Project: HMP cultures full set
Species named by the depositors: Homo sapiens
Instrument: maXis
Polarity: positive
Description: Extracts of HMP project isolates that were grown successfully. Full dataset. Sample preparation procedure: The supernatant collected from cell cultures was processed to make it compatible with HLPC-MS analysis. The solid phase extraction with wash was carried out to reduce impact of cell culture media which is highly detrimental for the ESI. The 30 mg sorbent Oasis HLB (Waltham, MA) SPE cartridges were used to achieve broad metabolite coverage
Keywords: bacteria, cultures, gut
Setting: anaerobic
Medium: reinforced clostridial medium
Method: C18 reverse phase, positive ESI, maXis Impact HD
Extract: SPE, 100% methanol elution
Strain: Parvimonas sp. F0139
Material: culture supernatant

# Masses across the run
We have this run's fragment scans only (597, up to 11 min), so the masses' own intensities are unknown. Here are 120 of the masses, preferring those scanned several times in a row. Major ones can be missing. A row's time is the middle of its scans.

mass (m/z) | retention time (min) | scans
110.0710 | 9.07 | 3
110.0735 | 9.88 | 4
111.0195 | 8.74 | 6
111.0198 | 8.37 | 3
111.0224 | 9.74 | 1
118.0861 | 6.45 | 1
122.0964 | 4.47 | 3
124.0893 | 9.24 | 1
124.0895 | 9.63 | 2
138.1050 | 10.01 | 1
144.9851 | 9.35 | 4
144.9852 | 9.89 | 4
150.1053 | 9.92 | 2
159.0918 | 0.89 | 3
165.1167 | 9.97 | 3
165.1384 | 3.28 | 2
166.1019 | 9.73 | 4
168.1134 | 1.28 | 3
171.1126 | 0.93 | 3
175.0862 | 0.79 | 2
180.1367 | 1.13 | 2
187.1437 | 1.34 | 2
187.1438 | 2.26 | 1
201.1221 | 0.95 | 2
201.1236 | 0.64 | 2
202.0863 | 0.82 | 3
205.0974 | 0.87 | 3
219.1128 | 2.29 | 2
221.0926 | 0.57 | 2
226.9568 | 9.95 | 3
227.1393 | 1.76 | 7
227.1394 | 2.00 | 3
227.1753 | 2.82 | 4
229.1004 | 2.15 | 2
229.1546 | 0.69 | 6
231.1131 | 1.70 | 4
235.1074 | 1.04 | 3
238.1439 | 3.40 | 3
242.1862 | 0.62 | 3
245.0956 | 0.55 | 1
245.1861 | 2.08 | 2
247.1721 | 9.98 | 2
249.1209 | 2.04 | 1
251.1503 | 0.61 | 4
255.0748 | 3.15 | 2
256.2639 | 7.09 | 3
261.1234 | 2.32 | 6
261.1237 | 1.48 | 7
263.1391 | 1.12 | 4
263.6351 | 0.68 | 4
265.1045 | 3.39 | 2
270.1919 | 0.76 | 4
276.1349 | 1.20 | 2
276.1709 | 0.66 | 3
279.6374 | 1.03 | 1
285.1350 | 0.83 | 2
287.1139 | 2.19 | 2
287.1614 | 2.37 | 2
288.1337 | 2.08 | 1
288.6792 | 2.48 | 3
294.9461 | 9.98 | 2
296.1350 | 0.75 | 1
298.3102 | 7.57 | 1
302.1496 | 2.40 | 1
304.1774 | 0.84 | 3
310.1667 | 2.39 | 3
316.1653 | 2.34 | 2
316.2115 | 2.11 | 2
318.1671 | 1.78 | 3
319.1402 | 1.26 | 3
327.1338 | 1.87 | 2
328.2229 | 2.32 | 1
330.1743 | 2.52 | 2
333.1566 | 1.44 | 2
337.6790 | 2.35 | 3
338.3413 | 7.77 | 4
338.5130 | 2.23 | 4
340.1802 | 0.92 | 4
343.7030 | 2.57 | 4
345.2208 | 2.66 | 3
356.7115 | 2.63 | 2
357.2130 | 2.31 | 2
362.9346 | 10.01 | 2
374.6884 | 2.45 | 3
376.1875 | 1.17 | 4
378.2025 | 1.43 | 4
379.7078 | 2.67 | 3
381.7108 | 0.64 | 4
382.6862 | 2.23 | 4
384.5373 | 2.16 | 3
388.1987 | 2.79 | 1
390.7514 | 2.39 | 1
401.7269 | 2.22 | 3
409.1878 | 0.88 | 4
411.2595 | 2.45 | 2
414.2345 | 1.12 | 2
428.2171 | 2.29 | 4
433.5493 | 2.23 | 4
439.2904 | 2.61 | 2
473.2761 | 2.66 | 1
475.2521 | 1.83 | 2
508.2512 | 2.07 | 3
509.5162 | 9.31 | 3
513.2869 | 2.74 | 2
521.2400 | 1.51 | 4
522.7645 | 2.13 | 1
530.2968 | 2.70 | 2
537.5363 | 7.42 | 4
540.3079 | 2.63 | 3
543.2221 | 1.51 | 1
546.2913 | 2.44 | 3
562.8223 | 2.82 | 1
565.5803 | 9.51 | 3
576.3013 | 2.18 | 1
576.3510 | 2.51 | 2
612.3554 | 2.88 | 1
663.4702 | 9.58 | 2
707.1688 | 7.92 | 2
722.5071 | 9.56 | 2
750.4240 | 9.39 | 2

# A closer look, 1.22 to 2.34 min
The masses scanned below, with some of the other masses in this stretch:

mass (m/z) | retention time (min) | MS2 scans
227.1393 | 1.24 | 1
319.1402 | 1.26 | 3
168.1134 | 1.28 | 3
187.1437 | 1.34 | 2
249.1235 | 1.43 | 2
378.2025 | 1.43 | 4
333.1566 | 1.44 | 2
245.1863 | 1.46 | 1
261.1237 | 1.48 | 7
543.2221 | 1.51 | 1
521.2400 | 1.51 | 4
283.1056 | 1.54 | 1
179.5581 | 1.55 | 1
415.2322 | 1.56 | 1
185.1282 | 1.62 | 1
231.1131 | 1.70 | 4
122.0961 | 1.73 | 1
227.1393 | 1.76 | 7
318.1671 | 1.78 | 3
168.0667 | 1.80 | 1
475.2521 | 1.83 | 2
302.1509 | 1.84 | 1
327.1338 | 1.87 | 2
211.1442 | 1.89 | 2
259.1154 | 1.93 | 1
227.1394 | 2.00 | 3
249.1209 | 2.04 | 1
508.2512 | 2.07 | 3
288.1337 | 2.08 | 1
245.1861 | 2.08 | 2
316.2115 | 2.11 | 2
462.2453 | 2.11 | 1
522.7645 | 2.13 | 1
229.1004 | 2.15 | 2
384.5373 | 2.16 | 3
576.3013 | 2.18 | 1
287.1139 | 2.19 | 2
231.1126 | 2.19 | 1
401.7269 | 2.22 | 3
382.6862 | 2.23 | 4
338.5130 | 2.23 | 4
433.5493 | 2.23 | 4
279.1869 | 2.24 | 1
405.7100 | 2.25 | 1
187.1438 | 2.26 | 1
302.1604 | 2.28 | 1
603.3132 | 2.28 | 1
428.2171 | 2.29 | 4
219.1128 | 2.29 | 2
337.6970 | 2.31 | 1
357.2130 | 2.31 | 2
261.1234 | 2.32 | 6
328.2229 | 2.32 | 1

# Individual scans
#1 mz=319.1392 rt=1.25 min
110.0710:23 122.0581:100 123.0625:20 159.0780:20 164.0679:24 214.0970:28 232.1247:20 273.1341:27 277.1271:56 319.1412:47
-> Precursor loses C2H2O to 277.1271, CH2O2 to 273.1341. Likely formula C15H18N4O4 ([M+H]+, ion C15H19N4O4+). A better scan would help confirm this. Estimated probability 0.74.

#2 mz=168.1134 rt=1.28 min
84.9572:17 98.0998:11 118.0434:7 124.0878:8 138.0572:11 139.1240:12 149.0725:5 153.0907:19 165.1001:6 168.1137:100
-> Ion formula C8H14N3O+; adduct and structure open. A better scan would help confirm this.

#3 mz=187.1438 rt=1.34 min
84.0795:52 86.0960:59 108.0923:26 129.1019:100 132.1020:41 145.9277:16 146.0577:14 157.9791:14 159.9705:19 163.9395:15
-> Peaks explained: 129.1019 C6H13N2O+, 86.0960 C5H12N+. Likely formula C9H18N2O2 ([M+H]+, ion C9H19N2O2+). Estimated probability 0.89. Likely class: Carboxylic acids and derivatives.

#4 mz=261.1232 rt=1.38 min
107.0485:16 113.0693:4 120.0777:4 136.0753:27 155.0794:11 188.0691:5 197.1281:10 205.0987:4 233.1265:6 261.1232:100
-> Precursor loses CO to 233.1265. Assigned product ions: 136.0753 C8H10NO+, 107.0485 C7H7O+. Likely cyclo(tyrosyl-prolyl), O=C1NC(Cc2ccc(O)cc2)C(=O)N2CCCC12 or a close isomer (C14H16N2O3, [M+H]+). Estimated probability 0.87. Likely class: Carboxylic acids and derivatives.

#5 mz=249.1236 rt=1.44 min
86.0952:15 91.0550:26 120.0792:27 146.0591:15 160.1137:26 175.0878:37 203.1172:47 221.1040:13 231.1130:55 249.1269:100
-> Precursor loses H2O to 231.1130, CH2O2 to 203.1172. Fragments with one fitting formula: 91.0550 C7H7+, 86.0952 C5H12N+. Formula: undetermined. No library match.

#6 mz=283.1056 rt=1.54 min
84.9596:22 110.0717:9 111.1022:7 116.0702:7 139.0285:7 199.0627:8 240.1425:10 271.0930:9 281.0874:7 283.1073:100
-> Elutes with scan 4, and together they fit one molecule, C14H16N2O3, as [M+H]+ there and [M+Na]+ here. From this scan alone: Fragments with one fitting formula: 116.0702 C5H10NO2+. Formula: undetermined. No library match.

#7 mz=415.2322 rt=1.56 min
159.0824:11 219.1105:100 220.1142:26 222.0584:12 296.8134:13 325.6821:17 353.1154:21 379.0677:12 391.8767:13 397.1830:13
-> Ion formula C20H32N4NaO4+; adduct and structure open. This ion alone may not settle the call.

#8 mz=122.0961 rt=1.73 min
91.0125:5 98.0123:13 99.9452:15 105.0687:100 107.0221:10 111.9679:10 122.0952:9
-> Precursor loses NH3 to 105.0687. Ion formula C8H12N+; adduct and structure open. A better scan would help confirm this. Estimated probability 0.97.

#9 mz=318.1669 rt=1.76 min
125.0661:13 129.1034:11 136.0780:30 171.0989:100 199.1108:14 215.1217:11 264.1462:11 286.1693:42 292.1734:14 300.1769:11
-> Ion formula probably C13H24N3O6+. A better scan would help confirm this.

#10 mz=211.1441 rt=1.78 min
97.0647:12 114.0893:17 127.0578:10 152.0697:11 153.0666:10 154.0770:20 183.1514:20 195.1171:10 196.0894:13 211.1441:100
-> Precursor loses C3H9N to 152.0697. Peaks explained: 153.0666 C7H9N2O2+, 152.0697 C8H10NO2+, 97.0647 C6H9O+. Ion formula C11H19N2O2+; adduct and structure open.

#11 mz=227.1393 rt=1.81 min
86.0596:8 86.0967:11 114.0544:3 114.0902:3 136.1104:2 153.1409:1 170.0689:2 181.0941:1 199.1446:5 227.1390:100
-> Assigned ions: 86.0967 C5H12N+, 86.0596 C4H8NO+. C11H18N2O3, [M+H]+: cyclo(L-Leu-L-4-Hyp) or an isomer (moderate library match). CC(C)CC1NC(=O)C2CC(O)CN2C1=O. Class: Organic acids and derivatives > Carboxylic acids and derivatives.

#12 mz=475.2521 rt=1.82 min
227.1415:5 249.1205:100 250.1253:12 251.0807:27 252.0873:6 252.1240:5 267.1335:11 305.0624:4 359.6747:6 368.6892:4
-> Comes out with scan 11, and together they fit one molecule, C11H18N2O3, as [M+H]+ there and [2M+Na]+ here. The ion is then C22H36N4NaO6+.

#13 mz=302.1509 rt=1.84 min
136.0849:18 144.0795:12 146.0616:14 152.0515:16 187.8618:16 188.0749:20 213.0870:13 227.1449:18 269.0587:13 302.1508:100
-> Ion formula probably C16H20N3O3+. A better scan would help confirm this.

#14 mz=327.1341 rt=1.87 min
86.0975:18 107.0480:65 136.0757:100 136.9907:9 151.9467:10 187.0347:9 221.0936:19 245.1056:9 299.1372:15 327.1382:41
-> Precursor loses CO to 299.1372. Assigned product ions: 136.0757 C8H10NO+, 107.0480 C7H7O+. Likely formula C18H18N2O4 ([M+H]+, ion C18H19N2O4+). Estimated probability 0.87. Likely class: Carboxylic acids and derivatives.
Candidates for C18H18N2O4 [M+H]+, with the chance of each:
0.49 O=C1NC(Cc2ccc(O)cc2)C(=O)NC1Cc1ccc(O)cc1
0.51 not listed

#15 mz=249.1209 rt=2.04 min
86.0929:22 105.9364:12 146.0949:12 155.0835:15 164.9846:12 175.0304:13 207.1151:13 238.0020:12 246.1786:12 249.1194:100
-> Ion formula C11H18N2NaO3+; adduct and structure open. This ion alone may not settle the call.

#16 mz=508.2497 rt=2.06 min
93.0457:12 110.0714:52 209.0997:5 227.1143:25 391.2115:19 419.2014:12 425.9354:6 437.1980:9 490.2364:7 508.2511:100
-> Precursor loses H2O to 490.2364. Likely formula C22H33N7O7 ([M+H]+, ion C22H34N7O7+). A better scan would help confirm this. Estimated probability 0.75.

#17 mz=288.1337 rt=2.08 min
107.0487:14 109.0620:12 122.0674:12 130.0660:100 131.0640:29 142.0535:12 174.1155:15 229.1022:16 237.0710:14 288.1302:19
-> Ion formula probably C15H18N3O3+.

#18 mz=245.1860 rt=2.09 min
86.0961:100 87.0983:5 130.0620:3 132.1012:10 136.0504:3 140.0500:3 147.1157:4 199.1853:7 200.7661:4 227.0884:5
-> [M+H]+ of C12H24N2O3; a weak lead is Leucylleucine, CC(C)CC(N)C(=O)NC(CC(C)C)C(=O)O or something close to it. Estimated probability 0.59. Likely class: Carboxylic acids and derivatives. A better scan would help confirm this.
Candidates for C12H24N2O3 [M+H]+, with the chance of each:
0.14 Leucylleucine, CC(C)CC(N)C(=O)NC(CC(C)C)C(=O)O
0.05 H-Leu-Ile-OH, CCC(C)C(NC(=O)C(N)CC(C)C)C(=O)O
0.03 H-Ile-Leu-OH, CCC(C)C(N)C(=O)NC(CC(C)C)C(=O)O
0.78 not listed

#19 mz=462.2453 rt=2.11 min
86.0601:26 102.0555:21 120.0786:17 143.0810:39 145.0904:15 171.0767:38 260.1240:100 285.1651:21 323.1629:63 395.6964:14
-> Fragments with one fitting formula: 102.0555 C4H8NO2+, 86.0601 C4H8NO+. Formula: undetermined. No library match.

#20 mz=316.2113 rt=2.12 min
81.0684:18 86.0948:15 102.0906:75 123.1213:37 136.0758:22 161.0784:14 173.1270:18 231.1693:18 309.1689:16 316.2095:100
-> Ion formula C16H30NO5+; adduct and structure open. A better scan would help confirm this.

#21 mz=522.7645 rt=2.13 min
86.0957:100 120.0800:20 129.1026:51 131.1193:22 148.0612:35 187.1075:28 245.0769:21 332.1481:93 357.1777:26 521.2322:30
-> Fragments with one fitting formula: 129.1026 C6H13N2O+, 120.0800 C8H10N+, 86.0957 C5H12N+. Formula: undetermined. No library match.

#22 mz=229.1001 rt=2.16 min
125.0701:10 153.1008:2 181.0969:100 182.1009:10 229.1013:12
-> Precursor loses CH4S to 181.0969. Fragments: 181.0969 C9H13N2O2+, 125.0701 C6H9N2O+. [M+H]+ of C10H16N2O2S; a weak lead is cyclo(methionylpropyl), CSCCC1NC(=O)C2CCCN2C1=O or something close to it. Estimated probability 0.60.

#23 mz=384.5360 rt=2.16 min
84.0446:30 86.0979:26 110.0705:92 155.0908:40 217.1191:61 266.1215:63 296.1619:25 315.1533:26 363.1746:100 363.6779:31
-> Fragments with one fitting formula: 84.0446 C4H6NO+. Formula: undetermined. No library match.

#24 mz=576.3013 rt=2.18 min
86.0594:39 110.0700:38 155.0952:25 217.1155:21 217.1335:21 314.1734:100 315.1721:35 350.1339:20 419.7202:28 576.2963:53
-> Ion formula probably C28H42N5O8+. A better scan would help confirm this. Estimated probability 0.65.

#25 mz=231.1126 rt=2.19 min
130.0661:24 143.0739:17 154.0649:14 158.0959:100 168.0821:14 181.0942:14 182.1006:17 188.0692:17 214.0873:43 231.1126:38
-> Likely Tetrahydroharman-3-carboxylic acid, CC1NC(C(=O)O)Cc2c1[nH]c1ccccc21 (C13H14N2O2, [M+H]+). Estimated probability 0.80. Likely class: Harmala alkaloids. A better scan would help confirm this.
Candidates for C13H14N2O2 [M+H]+, with the chance of each:
0.80 Tetrahydroharman-3-carboxylic acid, CC1NC(C(=O)O)Cc2c1[nH]c1ccccc21
0.20 not listed

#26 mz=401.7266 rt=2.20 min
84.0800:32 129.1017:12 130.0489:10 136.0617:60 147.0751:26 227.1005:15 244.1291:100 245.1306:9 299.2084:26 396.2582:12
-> Fragments with one fitting formula: 147.0751 C5H11N2O3+, 84.0800 C5H10N+. Formula: undetermined. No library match.

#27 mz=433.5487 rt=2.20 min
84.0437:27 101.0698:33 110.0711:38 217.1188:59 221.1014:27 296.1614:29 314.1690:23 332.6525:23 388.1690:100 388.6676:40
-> Fragments with one fitting formula: 101.0698 C4H9N2O+, 84.0437 C4H6NO+. Formula: undetermined. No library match.

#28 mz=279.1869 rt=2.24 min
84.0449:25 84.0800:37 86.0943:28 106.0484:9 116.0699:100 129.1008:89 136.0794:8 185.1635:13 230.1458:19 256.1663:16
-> Ion formula probably C19H23N2+. A better scan would help confirm this. Some main peaks are unassigned, so the spectrum may be mixed.

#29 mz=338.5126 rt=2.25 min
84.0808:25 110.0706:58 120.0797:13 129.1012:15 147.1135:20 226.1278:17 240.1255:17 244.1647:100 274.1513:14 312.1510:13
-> Fragments with one fitting formula: 84.0808 C5H10N+. Formula: undetermined. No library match.

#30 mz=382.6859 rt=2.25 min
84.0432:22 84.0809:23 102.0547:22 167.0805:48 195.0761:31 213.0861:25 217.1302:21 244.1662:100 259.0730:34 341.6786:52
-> Fragments with one fitting formula: 102.0547 C4H8NO2+, 84.0809 C5H10N+. Formula: undetermined. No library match.

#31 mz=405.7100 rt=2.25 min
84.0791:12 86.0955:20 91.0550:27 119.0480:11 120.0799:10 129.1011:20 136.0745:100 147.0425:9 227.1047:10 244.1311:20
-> Fragments with one fitting formula: 120.0799 C8H10N+, 91.0550 C7H7+, 86.0955 C5H12N+. Formula: undetermined. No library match.

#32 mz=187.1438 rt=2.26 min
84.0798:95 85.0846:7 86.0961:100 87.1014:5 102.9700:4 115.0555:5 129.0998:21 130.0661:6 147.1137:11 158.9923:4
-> Ion formula C9H19N2O2+; adduct and structure open. A better scan would help confirm this. Estimated probability 0.97.

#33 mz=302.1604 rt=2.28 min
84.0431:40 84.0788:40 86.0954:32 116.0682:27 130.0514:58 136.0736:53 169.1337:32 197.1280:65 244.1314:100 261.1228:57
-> Fragments with one fitting formula: 169.1337 C9H17N2O+, 86.0954 C5H12N+. Formula candidates: C15H20N5O2+, score 0.10. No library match.

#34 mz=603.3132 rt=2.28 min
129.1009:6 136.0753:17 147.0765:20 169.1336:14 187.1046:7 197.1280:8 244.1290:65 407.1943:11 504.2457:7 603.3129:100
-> Assigned product ions: 244.1290 C10H18N3O4+, 147.0765 C5H11N2O3+, 136.0753 C8H10NO+. Likely CC(C)C(N)C(=O)N1CCCC1C(=O)NC(Cc1ccc(O)cc1)C(=O)N1CCCC1C(=O)NC(CCC(N)=O)C(=O)O or a close isomer (C29H42N6O8, [M+H]+). Estimated probability 0.74. Likely class: Polypeptides.

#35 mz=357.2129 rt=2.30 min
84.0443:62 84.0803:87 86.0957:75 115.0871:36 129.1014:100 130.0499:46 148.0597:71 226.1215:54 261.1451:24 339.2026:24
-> Precursor loses H2O to 339.2026. Ion formula probably C16H29N4O5+. Estimated probability 0.62.

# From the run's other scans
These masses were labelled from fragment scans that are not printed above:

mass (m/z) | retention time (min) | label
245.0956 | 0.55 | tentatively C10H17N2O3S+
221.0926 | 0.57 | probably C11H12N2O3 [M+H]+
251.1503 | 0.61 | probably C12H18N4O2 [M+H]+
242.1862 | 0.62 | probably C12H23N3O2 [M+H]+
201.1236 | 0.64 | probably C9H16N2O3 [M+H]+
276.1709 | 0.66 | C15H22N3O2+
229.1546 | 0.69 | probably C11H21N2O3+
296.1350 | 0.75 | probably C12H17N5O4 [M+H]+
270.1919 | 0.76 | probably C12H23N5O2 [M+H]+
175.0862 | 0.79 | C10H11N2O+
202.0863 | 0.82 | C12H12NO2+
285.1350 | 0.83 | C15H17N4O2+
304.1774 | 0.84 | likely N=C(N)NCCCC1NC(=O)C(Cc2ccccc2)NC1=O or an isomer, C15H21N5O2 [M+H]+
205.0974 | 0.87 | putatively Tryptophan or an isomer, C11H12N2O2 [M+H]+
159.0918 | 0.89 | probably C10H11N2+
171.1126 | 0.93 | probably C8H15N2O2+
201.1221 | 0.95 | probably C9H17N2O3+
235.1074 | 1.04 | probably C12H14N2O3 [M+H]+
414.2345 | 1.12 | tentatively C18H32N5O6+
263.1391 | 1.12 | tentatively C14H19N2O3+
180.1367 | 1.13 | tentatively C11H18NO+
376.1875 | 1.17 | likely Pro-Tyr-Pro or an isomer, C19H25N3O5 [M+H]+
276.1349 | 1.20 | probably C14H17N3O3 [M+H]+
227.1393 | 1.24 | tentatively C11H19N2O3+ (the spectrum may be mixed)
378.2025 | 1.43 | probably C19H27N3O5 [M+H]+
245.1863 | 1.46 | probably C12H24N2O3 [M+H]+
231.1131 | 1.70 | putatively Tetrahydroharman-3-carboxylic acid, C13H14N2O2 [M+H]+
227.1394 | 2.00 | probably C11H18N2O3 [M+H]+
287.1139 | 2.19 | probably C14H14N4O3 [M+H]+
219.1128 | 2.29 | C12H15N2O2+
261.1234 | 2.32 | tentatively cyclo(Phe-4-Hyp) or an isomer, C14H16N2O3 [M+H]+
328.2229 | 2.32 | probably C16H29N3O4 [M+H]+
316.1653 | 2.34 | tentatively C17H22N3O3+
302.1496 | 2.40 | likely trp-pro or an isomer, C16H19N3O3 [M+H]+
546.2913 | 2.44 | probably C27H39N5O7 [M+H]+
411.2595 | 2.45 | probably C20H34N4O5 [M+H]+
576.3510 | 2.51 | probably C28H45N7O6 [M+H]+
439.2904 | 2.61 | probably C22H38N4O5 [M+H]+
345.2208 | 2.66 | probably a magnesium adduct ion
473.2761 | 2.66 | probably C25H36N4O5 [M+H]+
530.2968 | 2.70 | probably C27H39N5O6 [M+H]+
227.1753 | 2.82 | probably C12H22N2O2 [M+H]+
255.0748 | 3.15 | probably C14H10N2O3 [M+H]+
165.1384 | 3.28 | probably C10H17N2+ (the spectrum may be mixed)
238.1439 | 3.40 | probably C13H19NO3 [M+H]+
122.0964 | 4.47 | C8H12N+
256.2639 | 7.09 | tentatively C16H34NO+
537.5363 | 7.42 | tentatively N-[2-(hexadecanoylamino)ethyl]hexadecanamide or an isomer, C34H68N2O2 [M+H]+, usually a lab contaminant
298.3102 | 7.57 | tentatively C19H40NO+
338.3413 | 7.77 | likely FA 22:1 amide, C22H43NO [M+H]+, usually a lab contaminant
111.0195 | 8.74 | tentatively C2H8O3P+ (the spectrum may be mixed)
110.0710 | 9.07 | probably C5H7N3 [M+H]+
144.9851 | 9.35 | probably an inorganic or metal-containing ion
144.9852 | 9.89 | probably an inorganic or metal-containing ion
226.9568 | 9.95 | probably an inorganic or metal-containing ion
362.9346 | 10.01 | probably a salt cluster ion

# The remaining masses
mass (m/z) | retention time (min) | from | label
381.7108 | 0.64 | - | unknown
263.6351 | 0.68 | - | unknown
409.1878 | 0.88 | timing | probably [2M+H]+ of the molecule that gives 205.0974 (putatively Tryptophan or an isomer)
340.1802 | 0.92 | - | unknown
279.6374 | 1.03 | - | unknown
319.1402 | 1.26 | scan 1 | probably C15H18N4O4 [M+H]+
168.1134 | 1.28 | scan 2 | probably C8H14N3O+
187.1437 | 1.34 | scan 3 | probably C9H18N2O2 [M+H]+
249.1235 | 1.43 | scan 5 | unknown
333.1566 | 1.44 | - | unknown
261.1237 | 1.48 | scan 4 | likely cyclo(tyrosyl-prolyl) or an isomer, C14H16N2O3 [M+H]+
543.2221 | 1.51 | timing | probably [2M+Na]+ of the molecule that gives 261.1237 (likely cyclo(tyrosyl-prolyl) or an isomer)
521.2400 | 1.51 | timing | probably [2M+H]+ of the molecule that gives 261.1237 (likely cyclo(tyrosyl-prolyl) or an isomer)
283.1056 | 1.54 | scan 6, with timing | probably [M+Na]+ of the molecule that gives 261.1237 (likely cyclo(tyrosyl-prolyl) or an isomer)
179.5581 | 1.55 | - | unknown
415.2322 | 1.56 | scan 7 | probably C20H32N4NaO4+
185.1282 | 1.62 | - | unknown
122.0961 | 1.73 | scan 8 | probably C8H12N+
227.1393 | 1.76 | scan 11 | tentatively cyclo(L-Leu-L-4-Hyp) or an isomer, C11H18N2O3 [M+H]+
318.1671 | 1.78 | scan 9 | tentatively C13H24N3O6+
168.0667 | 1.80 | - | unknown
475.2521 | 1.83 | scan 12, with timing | probably [2M+Na]+ of the molecule that gives 227.1393 (tentatively cyclo(L-Leu-L-4-Hyp) or an isomer)
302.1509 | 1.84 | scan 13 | tentatively C16H20N3O3+
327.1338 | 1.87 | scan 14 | probably C18H18N2O4 [M+H]+
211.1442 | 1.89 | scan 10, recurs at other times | probably C11H19N2O2+ (perhaps background, or a peak's tail)
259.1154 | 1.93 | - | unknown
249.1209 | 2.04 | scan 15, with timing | probably [M+Na]+ of the molecule that gives 227.1394 (C11H18N2O3)
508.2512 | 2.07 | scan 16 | probably C22H33N7O7 [M+H]+
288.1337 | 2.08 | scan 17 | tentatively C15H18N3O3+
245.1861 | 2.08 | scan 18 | tentatively Leucylleucine or an isomer, C12H24N2O3 [M+H]+
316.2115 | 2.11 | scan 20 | probably C16H30NO5+
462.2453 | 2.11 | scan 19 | unknown
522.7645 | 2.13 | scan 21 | unknown
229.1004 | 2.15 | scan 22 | tentatively cyclo(methionylpropyl) or an isomer, C10H16N2O2S [M+H]+
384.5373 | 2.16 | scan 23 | unknown
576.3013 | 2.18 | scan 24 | tentatively C28H42N5O8+
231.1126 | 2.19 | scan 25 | likely Tetrahydroharman-3-carboxylic acid, C13H14N2O2 [M+H]+
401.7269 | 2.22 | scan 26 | unknown
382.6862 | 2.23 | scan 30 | unknown
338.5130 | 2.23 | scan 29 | unknown
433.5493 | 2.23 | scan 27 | unknown
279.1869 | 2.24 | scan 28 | tentatively C19H23N2+ (the spectrum may be mixed)
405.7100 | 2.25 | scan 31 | unknown
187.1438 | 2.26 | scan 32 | probably C9H19N2O2+
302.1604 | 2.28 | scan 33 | unknown
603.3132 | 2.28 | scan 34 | likely CC(C)C(N)C(=O)N1CCCC1C(=O)NC(Cc1ccc(O)cc1)C(=O)N1CCCC1C(=O)NC(CCC(N)=O)C(=O)O or an isomer, C29H42N6O8 [M+H]+
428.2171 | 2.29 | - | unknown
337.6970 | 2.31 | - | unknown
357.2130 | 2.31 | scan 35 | tentatively C16H29N4O5+
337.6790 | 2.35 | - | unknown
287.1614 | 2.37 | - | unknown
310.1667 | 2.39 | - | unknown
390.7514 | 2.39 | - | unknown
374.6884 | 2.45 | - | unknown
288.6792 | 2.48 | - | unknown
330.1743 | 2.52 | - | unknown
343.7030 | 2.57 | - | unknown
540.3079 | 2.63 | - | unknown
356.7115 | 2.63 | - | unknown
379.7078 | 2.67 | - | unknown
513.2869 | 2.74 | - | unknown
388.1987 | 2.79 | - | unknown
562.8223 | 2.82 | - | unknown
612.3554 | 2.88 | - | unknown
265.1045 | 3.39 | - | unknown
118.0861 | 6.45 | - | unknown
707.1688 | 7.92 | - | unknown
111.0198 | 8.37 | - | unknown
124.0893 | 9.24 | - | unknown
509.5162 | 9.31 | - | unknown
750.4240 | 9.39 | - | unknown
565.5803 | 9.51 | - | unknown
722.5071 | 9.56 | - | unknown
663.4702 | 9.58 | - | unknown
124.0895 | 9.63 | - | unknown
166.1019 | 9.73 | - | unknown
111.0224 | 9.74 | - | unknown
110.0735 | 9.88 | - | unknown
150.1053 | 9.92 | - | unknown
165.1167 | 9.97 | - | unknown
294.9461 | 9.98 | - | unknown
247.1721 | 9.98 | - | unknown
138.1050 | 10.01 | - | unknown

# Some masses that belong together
- At 0.87 min, 2 masses probably come from one molecule, putatively Tryptophan or an isomer (C11H12N2O2): 205.0974 [M+H]+ and 409.1878 [2M+H]+.
- At 1.48 min, 4 masses probably come from one molecule, likely cyclo(tyrosyl-prolyl) or an isomer (C14H16N2O3): 261.1237 [M+H]+, 283.1056 [M+Na]+, 521.2400 [2M+H]+ and 543.2221 [2M+Na]+.
- At 1.76 min, 2 masses probably come from one molecule, tentatively cyclo(L-Leu-L-4-Hyp) or an isomer (C11H18N2O3): 227.1393 [M+H]+ and 475.2521 [2M+Na]+.
- At 2.00 min, 2 masses probably come from one molecule, C11H18N2O3: 227.1394 [M+H]+ and 249.1209 [M+Na]+.